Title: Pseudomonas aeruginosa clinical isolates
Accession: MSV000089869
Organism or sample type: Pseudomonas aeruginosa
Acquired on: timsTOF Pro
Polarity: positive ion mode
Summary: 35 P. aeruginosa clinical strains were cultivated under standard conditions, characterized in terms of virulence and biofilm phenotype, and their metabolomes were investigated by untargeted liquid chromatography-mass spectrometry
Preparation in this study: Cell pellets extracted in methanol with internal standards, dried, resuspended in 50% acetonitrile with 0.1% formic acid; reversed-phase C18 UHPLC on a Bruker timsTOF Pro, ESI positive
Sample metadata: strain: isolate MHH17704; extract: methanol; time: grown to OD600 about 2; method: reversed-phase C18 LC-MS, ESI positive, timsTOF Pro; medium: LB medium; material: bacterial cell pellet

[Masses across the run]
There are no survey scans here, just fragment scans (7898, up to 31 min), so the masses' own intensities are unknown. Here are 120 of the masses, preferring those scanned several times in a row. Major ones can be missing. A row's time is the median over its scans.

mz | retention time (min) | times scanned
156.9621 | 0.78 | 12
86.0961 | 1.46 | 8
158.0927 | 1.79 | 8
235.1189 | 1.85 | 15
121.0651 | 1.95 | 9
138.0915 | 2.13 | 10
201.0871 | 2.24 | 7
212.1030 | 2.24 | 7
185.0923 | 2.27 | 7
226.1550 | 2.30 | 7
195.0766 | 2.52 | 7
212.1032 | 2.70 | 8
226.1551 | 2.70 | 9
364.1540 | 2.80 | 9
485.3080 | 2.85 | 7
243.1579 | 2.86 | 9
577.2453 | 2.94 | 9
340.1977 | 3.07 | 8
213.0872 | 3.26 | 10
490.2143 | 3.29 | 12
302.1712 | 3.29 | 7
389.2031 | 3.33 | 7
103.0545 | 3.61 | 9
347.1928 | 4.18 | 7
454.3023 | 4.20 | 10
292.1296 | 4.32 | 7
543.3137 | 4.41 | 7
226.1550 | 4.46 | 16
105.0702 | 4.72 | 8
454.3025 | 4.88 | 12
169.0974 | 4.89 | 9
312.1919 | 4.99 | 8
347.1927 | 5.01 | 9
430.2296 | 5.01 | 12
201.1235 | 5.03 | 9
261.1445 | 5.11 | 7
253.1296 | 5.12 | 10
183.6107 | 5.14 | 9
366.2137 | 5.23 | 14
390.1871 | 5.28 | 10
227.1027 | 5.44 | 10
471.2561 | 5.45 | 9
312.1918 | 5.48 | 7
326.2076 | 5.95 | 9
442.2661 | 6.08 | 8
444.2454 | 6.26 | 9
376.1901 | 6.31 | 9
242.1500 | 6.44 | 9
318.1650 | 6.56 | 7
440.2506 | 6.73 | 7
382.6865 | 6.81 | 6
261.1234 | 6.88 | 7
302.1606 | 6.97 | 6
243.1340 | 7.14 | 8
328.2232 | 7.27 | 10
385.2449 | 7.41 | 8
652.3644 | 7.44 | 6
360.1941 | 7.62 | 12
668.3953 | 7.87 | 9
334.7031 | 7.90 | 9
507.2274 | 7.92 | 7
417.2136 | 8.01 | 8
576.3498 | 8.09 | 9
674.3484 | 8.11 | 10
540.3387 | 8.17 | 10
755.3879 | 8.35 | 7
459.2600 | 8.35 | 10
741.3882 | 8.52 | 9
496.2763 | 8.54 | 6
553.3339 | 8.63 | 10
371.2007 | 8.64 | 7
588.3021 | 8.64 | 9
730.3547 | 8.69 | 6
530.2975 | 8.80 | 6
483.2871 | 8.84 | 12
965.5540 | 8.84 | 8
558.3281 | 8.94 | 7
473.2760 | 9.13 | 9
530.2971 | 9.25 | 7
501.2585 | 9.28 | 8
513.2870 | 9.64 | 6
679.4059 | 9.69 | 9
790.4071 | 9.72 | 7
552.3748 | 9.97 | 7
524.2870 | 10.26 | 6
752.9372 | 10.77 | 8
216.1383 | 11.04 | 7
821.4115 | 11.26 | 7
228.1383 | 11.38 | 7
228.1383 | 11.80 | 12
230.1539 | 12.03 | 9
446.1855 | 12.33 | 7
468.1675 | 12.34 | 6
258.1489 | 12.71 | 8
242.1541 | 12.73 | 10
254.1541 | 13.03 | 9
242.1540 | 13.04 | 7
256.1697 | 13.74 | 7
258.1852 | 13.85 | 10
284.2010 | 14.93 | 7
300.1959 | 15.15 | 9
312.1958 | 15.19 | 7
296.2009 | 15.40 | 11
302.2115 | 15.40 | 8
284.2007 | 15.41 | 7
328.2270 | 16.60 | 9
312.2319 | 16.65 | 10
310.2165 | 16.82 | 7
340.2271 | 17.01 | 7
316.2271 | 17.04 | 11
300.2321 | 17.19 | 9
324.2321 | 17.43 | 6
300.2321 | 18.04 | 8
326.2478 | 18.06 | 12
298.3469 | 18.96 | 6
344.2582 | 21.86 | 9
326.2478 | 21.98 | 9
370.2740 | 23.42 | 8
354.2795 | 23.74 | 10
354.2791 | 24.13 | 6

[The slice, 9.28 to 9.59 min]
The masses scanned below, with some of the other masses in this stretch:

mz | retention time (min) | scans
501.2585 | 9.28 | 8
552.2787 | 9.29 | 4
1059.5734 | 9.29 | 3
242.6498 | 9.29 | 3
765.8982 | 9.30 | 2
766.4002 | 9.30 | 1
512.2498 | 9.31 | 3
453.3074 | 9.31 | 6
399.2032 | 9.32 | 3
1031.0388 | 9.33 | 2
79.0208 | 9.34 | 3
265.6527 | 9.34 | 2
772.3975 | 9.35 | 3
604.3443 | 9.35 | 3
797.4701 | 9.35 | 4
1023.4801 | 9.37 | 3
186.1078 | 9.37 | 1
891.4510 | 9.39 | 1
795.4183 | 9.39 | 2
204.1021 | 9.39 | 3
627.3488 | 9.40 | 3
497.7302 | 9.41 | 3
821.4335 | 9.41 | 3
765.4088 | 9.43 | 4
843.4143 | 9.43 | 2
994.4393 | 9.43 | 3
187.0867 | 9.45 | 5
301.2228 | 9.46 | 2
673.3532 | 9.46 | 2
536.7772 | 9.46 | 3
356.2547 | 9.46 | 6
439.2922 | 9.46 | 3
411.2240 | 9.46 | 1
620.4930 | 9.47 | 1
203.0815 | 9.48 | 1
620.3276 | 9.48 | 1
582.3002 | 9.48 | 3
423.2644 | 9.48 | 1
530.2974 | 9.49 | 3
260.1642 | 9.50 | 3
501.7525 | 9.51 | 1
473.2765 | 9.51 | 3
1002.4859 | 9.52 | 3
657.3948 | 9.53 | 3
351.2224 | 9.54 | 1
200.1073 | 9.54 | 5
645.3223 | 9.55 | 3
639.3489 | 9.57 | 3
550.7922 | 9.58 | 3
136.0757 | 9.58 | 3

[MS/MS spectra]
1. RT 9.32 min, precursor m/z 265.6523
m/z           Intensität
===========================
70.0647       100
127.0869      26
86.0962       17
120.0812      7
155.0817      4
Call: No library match. No formula scored well.

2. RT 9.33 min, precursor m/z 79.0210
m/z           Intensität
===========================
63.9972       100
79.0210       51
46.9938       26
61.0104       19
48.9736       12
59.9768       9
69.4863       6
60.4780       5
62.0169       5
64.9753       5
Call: Likely Dimethyl sulfoxide, C[S+](C)[O-] (C2H6OS, [M+H]+). (p = 0.77).
Peaks:
- 48.9736: HOS+
- 61.0104: C2H5S+
- 79.0210: C2H7OS+ precursor
Ranked candidates for C2H6OS [M+H]+:
- Dimethyl sulfoxide, C[S+](C)[O-], p=77%
- something else, p=23%

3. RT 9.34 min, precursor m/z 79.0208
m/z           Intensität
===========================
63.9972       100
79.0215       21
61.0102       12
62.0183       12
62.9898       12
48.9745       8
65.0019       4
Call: Likely Dimethyl sulfoxide, C[S+](C)[O-] (C2H6OS, [M+H]+). (p = 0.78).
Peaks:
- 48.9745: HOS+
- 61.0102: C2H5S+
- 62.9898: CH3OS+
- 79.0215: C2H7OS+ precursor
Ranked candidates for C2H6OS [M+H]+:
- Dimethyl sulfoxide, C[S+](C)[O-], p=78%
- something else, p=22%

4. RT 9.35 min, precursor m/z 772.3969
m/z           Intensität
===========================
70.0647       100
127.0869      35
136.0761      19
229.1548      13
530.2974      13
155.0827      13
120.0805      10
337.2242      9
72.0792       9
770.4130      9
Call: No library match. No formula scored well. Low-mass fragments fit 136.0761 C8H10NO+, 127.0869 C6H11N2O+, 120.0805 C8H10N+, 70.0647 C4H8N+. Possible markers: 136.0761 (tyrosine immonium), 70.0647 (proline immonium).

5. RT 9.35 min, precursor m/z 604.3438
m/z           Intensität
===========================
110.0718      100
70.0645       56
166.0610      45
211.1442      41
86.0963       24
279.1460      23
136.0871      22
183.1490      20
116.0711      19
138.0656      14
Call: C29H46N7O7+; most likely C29H45N7O7 as [M+H]+. No structure assigned. (p = 0.95). Likely class: Polypeptides.
Peaks:
- 70.0645: C4H8N+
- 86.0963: C5H12N+
- 110.0718: C5H8N3+
- 116.0711: C5H10NO2+
- 136.0871: C7H10N3+
- 138.0656: C6H8N3O+
- 166.0610: C7H8N3O2+
- 183.1490: C10H19N2O+
- 211.1442: C11H19N2O2+
- 279.1460: C13H19N4O3+

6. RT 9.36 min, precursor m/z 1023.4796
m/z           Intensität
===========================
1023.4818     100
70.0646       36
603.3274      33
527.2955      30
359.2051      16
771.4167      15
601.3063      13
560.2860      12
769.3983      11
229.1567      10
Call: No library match. No formula scored well.

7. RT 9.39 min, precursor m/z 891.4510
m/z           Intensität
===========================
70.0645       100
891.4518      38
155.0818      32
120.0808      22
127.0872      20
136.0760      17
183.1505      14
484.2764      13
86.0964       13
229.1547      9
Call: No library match. No formula scored well. Low-mass fragments fit 155.0818 C7H11N2O2+, 136.0760 C8H10NO+, 127.0872 C6H11N2O+, 120.0808 C8H10N+, 86.0964 C5H12N+. Possible markers: 136.0760 (tyrosine immonium), 120.0808 (phenylalanine immonium).

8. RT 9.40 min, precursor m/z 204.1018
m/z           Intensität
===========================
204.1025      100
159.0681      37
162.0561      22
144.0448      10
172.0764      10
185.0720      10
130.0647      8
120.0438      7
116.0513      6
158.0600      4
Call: C12H14NO2+; most likely C12H13NO2 as [M+H]+. No structure assigned. (p = 0.98). Likely class: Quinolines and derivatives.
Peaks:
- 120.0438: C7H6NO+
- 130.0647: C9H8N+
- 144.0448: C9H6NO+
- 158.0600: C10H8NO+
- 159.0681: C10H9NO+•
- 162.0561: C9H8NO2+
- 172.0764: C11H10NO+
- 204.1025: C12H14NO2+ precursor
Ranked candidates for C12H13NO2 [M+H]+:
- 1-hydroxy-2-propylquinolin-4-one, CCCc1cc(=O)c2ccccc2n1O, p=26%
- something else, p=74%

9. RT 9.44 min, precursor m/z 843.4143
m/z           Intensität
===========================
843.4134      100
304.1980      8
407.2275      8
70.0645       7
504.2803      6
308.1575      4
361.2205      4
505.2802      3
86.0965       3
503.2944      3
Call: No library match. No formula scored well. Low-mass fragments fit 86.0965 C5H12N+. Possible markers: 86.0965 (leucine or isoleucine immonium).

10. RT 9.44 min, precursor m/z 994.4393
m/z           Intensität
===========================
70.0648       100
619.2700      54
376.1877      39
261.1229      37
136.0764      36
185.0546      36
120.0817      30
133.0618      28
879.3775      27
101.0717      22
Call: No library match. No formula scored well. Low-mass fragments fit 136.0764 C8H10NO+, 70.0648 C4H8N+. Possible markers: 136.0764 (tyrosine immonium), 70.0648 (proline immonium).

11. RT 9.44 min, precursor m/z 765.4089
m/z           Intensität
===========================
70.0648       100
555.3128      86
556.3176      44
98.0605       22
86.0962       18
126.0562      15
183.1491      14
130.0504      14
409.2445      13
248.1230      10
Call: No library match. No formula scored well. Low-mass fragments fit 130.0504 C5H8NO3+, 98.0605 C5H8NO+, 86.0962 C5H12N+, 70.0648 C4H8N+. Possible markers: 86.0962 (leucine or isoleucine immonium), 70.0648 (proline immonium).

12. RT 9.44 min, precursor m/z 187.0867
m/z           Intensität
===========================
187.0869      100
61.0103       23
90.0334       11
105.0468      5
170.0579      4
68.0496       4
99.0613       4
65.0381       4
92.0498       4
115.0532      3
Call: C11H11N2O+; most likely C11H10N2O as [M+H]+. No structure assigned.

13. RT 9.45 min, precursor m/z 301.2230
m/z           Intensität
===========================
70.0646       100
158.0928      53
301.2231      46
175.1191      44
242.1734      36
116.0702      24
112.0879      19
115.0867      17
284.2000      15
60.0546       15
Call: C14H29N4O3+; most likely C14H28N4O3 as [M+H]+. No structure assigned. (p = 0.94). Likely class: Carboxylic acids and derivatives.
Peaks:
- 70.0646: C4H8N+
- 112.0879: C5H10N3+
- 115.0867: C5H11N2O+
- 116.0702: C5H10NO2+
- 158.0928: C6H12N3O2+
- 175.1191: C6H15N4O2+
- 301.2231: C14H29N4O3+ precursor
Ranked candidates for C14H28N4O3 [M+H]+:
- 5-(diaminomethylideneamino)-2-(octanoylamino)pentanoic acid, CCCCCCCC(=O)NC(CCCNC(=N)N)C(=O)O (in silico), p=12%
- something else, p=88%

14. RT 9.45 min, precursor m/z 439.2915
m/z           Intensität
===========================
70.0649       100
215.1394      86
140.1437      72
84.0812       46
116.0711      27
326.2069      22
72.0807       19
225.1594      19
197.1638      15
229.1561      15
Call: C22H39N4O5+; most likely C22H38N4O5 as [M+H]+. No structure assigned. (p = 0.92).
Peaks:
- 70.0649: C4H8N+
- 72.0807: C4H10N+
- 84.0812: C5H10N+
- 116.0711: C5H10NO2+
- 140.1437: C9H18N+
- 215.1394: C10H19N2O3+
- 225.1594: C12H21N2O2+
- 326.2069: C16H28N3O4+

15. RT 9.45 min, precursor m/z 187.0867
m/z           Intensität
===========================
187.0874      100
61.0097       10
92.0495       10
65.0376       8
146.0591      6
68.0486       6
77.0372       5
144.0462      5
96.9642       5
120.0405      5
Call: Composition C11H11N2O+; not identified further.

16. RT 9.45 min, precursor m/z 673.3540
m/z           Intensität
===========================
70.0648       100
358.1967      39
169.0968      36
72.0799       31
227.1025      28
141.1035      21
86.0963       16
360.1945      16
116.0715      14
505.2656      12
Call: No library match. No formula scored well. Low-mass fragments fit 86.0963 C5H12N+, 70.0648 C4H8N+. Possible markers: 86.0963 (leucine or isoleucine immonium), 70.0648 (proline immonium).

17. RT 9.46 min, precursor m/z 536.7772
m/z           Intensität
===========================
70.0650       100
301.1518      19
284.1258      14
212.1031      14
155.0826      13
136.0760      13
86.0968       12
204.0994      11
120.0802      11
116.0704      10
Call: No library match. No formula scored well. Low-mass fragments fit 136.0760 C8H10NO+, 116.0704 C5H10NO2+, 86.0968 C5H12N+, 70.0650 C4H8N+. Possible markers: 70.0650 (proline immonium).

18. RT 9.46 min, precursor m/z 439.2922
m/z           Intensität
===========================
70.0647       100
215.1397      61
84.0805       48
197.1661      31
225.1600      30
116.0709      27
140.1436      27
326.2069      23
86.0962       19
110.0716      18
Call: C22H39N4O5+; most likely C22H38N4O5 as [M+H]+. No structure assigned. (p = 0.90).
Peaks:
- 70.0647: C4H8N+
- 84.0805: C5H10N+
- 86.0962: C5H12N+
- 110.0716: C5H8N3+
- 116.0709: C5H10NO2+
- 140.1436: C9H18N+
- 197.1661: C11H21N2O+
- 215.1397: C10H19N2O3+
- 225.1600: C12H21N2O2+
- 326.2069: C16H28N3O4+

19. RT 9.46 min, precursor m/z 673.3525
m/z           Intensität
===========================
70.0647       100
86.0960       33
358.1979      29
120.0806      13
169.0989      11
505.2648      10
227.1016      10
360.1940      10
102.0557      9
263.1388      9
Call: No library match. No formula scored well. Low-mass fragments fit 120.0806 C8H10N+, 102.0557 C4H8NO2+, 86.0960 C5H12N+, 70.0647 C4H8N+. Possible markers: 86.0960 (leucine or isoleucine immonium), 70.0647 (proline immonium).

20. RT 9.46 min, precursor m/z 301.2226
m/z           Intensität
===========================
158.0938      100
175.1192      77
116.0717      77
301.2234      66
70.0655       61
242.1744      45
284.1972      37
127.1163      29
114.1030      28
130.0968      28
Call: C14H29N4O3+; most likely C14H28N4O3 as [M+H]+. No structure assigned. (p = 0.94). Likely class: Carboxylic acids and derivatives.
Peaks:
- 70.0655: C4H8N+
- 114.1030: C5H12N3+
- 116.0717: C5H10NO2+
- 130.0968: C5H12N3O+
- 175.1192: C6H15N4O2+
- 284.1972: C14H26N3O3+
- 301.2234: C14H29N4O3+ precursor
Ranked candidates for C14H28N4O3 [M+H]+:
- 5-(diaminomethylideneamino)-2-(octanoylamino)pentanoic acid, CCCCCCCC(=O)NC(CCCNC(=N)N)C(=O)O (in silico), p=12%
- something else, p=88%

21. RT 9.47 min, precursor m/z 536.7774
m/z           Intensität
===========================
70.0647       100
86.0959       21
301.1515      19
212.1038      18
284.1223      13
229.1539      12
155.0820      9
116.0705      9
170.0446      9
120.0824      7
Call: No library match. No formula scored well. Low-mass fragments fit 155.0820 C7H11N2O2+, 116.0705 C5H10NO2+, 70.0647 C4H8N+. Possible markers: 70.0647 (proline immonium).

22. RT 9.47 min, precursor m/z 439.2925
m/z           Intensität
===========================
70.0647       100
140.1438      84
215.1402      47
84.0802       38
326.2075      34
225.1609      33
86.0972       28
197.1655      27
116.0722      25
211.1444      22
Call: C22H39N4O5+; most likely C22H38N4O5 as [M+H]+. No structure assigned. (p = 0.91).
Peaks:
- 70.0647: C4H8N+
- 84.0802: C5H10N+
- 86.0972: C5H12N+
- 140.1438: C9H18N+
- 197.1655: C11H21N2O+
- 211.1444: C11H19N2O2+
- 215.1402: C10H19N2O3+
- 225.1609: C12H21N2O2+
- 326.2075: C16H28N3O4+

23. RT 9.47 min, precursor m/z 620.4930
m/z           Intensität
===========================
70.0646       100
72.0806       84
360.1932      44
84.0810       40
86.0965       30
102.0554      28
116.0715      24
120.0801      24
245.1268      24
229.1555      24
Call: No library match. No formula scored well. Low-mass fragments fit 102.0554 C4H8NO2+, 86.0965 C5H12N+, 84.0810 C5H10N+, 72.0806 C4H10N+. Possible markers: 86.0965 (leucine or isoleucine immonium), 84.0810 (lysine or pipecolate immonium).

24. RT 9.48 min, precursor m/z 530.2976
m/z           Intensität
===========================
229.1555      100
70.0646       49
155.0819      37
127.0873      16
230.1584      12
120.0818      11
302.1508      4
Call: C27H40N5O6+; most likely C27H39N5O6 as [M+H]+. No structure assigned. (p = 0.99). Likely class: Polypeptides.
Peaks:
- 70.0646: C4H8N+
- 120.0818: C8H10N+
- 127.0873: C6H11N2O+
- 155.0819: C7H11N2O2+
- 229.1555: C11H21N2O3+
- 302.1508: C16H20N3O3+
Ranked candidates for C27H39N5O6 [M+H]+:
- CCC(C)C(NC(=O)C1CCCN1C(=O)C(Cc1ccccc1)NC(=O)C1CCCN1C(=O)CN)C(=O)O, p=49%
- CC(C)CC(NC(=O)C1CCCN1C(=O)C(Cc1ccccc1)NC(=O)C1CCCN1C(=O)CN)C(=O)O, p=21%
- something else, p=30%

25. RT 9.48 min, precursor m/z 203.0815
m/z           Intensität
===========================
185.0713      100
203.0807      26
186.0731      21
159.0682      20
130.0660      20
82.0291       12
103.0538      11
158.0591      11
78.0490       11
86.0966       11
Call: Tentatively Vasicinone, O=c1c2ccccc2nc2n1CCC2O (C11H10N2O2, [M+H]+). (p = 0.57).
Peaks:
- 82.0291: C4H4NO+
- 103.0538: C8H7+
- 130.0660: C9H8N+
- 159.0682: C10H9NO+•
- 185.0713: C11H9N2O+
- 203.0807: C11H11N2O2+ precursor
Ranked candidates for C11H10N2O2 [M+H]+:
- Vasicinone, O=c1c2ccccc2nc2n1CCC2O, p=57%
- something else, p=43%

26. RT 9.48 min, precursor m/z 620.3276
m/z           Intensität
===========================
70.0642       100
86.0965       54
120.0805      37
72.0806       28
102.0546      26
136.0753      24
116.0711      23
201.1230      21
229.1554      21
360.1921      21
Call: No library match. No formula scored well. Low-mass fragments fit 120.0805 C8H10N+, 116.0711 C5H10NO2+, 102.0546 C4H8NO2+, 86.0965 C5H12N+, 72.0806 C4H10N+. Possible markers: 120.0805 (phenylalanine immonium), 86.0965 (leucine or isoleucine immonium).

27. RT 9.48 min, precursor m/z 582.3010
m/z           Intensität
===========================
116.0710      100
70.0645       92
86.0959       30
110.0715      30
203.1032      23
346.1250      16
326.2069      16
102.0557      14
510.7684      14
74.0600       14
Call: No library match. No formula scored well. Low-mass fragments fit 116.0710 C5H10NO2+, 110.0715 C5H8N3+, 102.0557 C4H8NO2+, 74.0600 C3H8NO+. Possible markers: 110.0715 (histidine immonium).

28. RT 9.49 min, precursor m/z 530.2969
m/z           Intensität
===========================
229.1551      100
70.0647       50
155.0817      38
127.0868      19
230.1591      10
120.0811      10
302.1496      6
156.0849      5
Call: C27H40N5O6+; most likely C27H39N5O6 as [M+H]+. No structure assigned. (p = 0.99). Likely class: Polypeptides.
Peaks:
- 70.0647: C4H8N+
- 120.0811: C8H10N+
- 127.0868: C6H11N2O+
- 155.0817: C7H11N2O2+
- 229.1551: C11H21N2O3+
- 302.1496: C16H20N3O3+
Ranked candidates for C27H39N5O6 [M+H]+:
- CCC(C)C(NC(=O)C1CCCN1C(=O)C(Cc1ccccc1)NC(=O)C1CCCN1C(=O)CN)C(=O)O, p=49%
- CC(C)CC(NC(=O)C1CCCN1C(=O)C(Cc1ccccc1)NC(=O)C1CCCN1C(=O)CN)C(=O)O, p=21%
- something else, p=30%

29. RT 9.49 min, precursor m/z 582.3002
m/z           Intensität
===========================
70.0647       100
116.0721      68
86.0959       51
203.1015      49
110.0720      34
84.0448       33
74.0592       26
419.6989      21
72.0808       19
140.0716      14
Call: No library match. No formula scored well. Low-mass fragments fit 84.0448 C4H6NO+, 72.0808 C4H10N+, 70.0647 C4H8N+. Possible markers: 84.0448 (glutamate or glutamine fragment), 70.0647 (proline immonium).

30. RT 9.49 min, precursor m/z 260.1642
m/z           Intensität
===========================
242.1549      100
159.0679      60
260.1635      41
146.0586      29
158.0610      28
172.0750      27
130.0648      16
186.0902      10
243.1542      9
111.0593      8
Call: C16H22NO2+; most likely C16H21NO2 as [M+H]+. No structure assigned. (p = 0.82).
Peaks:
- 130.0648: C9H8N+
- 158.0610: C10H8NO+
- 159.0679: C10H9NO+•
- 172.0750: C11H10NO+
- 242.1549: C16H20NO+
- 260.1635: C16H22NO2+ precursor

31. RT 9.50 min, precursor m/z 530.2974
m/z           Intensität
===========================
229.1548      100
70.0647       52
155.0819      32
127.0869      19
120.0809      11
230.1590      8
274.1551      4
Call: C27H40N5O6+; most likely C27H39N5O6 as [M+H]+. No structure assigned. (p = 0.99). Likely class: Polypeptides.
Peaks:
- 70.0647: C4H8N+
- 120.0809: C8H10N+
- 127.0869: C6H11N2O+
- 155.0819: C7H11N2O2+
- 229.1548: C11H21N2O3+
- 274.1551: C15H20N3O2+
Ranked candidates for C27H39N5O6 [M+H]+:
- CCC(C)C(NC(=O)C1CCCN1C(=O)C(Cc1ccccc1)NC(=O)C1CCCN1C(=O)CN)C(=O)O, p=49%
- CC(C)CC(NC(=O)C1CCCN1C(=O)C(Cc1ccccc1)NC(=O)C1CCCN1C(=O)CN)C(=O)O, p=21%
- something else, p=30%

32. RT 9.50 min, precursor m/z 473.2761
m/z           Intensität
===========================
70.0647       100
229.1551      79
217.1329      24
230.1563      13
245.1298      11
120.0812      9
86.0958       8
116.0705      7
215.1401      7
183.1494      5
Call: Composition C25H37N4O5+; not identified further. (p = 0.94). Likely class: Polypeptides.
Peaks:
- 70.0647: C4H8N+
- 86.0958: C5H12N+
- 116.0705: C5H10NO2+
- 120.0812: C8H10N+
- 183.1494: C10H19N2O+
- 215.1401: C10H19N2O3+
- 217.1329: C13H17N2O+
- 229.1551: C11H21N2O3+

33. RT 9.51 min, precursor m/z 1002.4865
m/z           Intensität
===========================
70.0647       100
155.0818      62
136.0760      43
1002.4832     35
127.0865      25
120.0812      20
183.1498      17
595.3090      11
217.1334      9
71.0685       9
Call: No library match. No formula scored well. Low-mass fragments fit 155.0818 C7H11N2O2+, 136.0760 C8H10NO+, 127.0865 C6H11N2O+, 120.0812 C8H10N+, 70.0647 C4H8N+. Possible markers: 136.0760 (tyrosine immonium), 120.0812 (phenylalanine immonium), 70.0647 (proline immonium).

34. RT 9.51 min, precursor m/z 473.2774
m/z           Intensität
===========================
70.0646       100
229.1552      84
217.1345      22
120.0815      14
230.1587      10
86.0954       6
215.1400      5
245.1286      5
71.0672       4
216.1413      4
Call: Composition C25H37N4O5+; not identified further. (p = 0.94). Likely class: Polypeptides.
Peaks:
- 70.0646: C4H8N+
- 120.0815: C8H10N+
- 215.1400: C10H19N2O3+
- 217.1345: C13H17N2O+
- 229.1552: C11H21N2O3+
- 245.1286: C14H17N2O2+

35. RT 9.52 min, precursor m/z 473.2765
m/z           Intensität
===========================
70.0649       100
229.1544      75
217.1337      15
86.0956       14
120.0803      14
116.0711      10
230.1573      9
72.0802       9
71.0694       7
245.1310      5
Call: C25H37N4O5+; most likely C25H36N4O5 as [M+H]+. No structure assigned. (p = 0.91). Likely class: Polypeptides.
Peaks:
- 70.0649: C4H8N+
- 72.0802: C4H10N+
- 86.0956: C5H12N+
- 116.0711: C5H10NO2+
- 120.0803: C8H10N+
- 217.1337: C13H17N2O+
- 229.1544: C11H21N2O3+
Ranked candidates for C25H36N4O5 [M+H]+:
- CCC(C)C(NC(=O)C1CCCN1C(=O)C(Cc1ccccc1)NC(=O)C1CCCN1)C(=O)O (in silico), p=16%
- CC(C)CC(NC(=O)C1CCCN1C(=O)C(Cc1ccccc1)NC(=O)C1CCCN1)C(=O)O (in silico), p=5%
- something else, p=79%

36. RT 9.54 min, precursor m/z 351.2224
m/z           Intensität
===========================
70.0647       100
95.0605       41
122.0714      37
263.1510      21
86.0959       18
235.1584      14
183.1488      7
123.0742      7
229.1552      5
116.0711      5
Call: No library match. No formula scored well. Low-mass fragments fit 122.0714 C6H8N3+, 95.0605 C5H7N2+, 70.0647 C4H8N+. Possible markers: 70.0647 (proline immonium).

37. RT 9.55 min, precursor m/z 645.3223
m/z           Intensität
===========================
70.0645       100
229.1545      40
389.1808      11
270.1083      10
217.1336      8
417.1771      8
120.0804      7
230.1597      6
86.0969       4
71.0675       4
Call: C31H45N6O9+; most likely C31H44N6O9 as [M+H]+. No structure assigned. (p = 0.90). Likely class: Polypeptides.
Peaks:
- 70.0645: C4H8N+
- 86.0969: C5H12N+
- 120.0804: C8H10N+
- 217.1336: C13H17N2O+
- 229.1545: C11H21N2O3+
- 270.1083: C11H16N3O5+
- 389.1808: C18H29O9+
- 417.1771: C20H25N4O6+

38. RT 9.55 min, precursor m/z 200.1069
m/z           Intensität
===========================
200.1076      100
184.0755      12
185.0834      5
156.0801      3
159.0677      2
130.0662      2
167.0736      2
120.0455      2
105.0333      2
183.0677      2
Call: Ion C13H14NO+; neutral C13H13NO, RDBE 8; structure open.
Peaks:
- 105.0333: C7H5O+
- 120.0455: C7H6NO+
- 130.0662: C9H8N+
- 156.0801: C11H10N+
- 159.0677: C10H9NO+•
- 167.0736: C12H9N+•
- 184.0755: C12H10NO+
- 185.0834: C12H11NO+•
- 200.1076: C13H14NO+ precursor

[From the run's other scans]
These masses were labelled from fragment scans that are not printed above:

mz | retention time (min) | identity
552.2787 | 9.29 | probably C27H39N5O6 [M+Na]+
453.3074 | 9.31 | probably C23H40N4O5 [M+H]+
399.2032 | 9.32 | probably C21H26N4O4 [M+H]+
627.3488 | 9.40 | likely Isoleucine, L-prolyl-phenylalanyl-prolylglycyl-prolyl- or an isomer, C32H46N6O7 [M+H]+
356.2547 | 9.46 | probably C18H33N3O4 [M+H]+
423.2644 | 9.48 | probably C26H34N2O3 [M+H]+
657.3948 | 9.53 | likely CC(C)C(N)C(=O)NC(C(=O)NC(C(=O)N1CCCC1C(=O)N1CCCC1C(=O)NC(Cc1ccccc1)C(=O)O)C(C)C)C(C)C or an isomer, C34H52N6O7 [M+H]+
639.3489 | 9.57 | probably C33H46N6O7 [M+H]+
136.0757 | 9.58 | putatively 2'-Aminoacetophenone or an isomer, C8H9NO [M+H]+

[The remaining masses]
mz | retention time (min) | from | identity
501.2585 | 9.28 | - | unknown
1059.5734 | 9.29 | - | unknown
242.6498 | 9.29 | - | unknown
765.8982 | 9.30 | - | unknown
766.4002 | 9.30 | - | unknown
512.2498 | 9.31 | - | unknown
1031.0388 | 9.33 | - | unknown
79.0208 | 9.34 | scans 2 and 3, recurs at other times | likely Dimethyl sulfoxide, C2H6OS [M+H]+, usually a lab contaminant (perhaps background, or a peak's tail)
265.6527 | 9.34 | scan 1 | unknown
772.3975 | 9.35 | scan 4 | unknown
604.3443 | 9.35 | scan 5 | probably C29H45N7O7 [M+H]+
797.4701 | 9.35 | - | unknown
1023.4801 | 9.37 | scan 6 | unknown
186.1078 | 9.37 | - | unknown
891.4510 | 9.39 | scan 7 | unknown
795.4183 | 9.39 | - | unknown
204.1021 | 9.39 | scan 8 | probably C12H13NO2 [M+H]+
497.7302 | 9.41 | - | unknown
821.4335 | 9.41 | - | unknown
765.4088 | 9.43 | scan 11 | unknown
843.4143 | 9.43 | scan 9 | unknown
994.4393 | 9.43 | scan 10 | unknown
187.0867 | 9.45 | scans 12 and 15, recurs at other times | probably C11H10N2O [M+H]+ (perhaps background, or a peak's tail)
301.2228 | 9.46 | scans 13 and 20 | probably C14H28N4O3 [M+H]+
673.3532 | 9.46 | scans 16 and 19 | unknown
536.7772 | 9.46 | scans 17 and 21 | unknown
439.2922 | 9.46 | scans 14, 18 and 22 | probably C22H38N4O5 [M+H]+
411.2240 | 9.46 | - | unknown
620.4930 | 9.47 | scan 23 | unknown
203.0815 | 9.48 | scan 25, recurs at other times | tentatively Vasicinone, C11H10N2O2 [M+H]+ (perhaps background, or a peak's tail)
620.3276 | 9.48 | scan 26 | unknown
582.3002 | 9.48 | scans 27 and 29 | unknown
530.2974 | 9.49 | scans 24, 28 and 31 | probably C27H39N5O6 [M+H]+
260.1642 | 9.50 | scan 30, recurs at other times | probably C16H21NO2 [M+H]+ (perhaps background, or a peak's tail)
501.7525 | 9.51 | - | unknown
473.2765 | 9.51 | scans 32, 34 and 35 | probably C25H36N4O5 [M+H]+
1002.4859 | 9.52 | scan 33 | unknown
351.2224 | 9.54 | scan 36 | unknown
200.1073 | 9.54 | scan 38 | C13H14NO+
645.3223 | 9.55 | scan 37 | probably C31H44N6O9 [M+H]+
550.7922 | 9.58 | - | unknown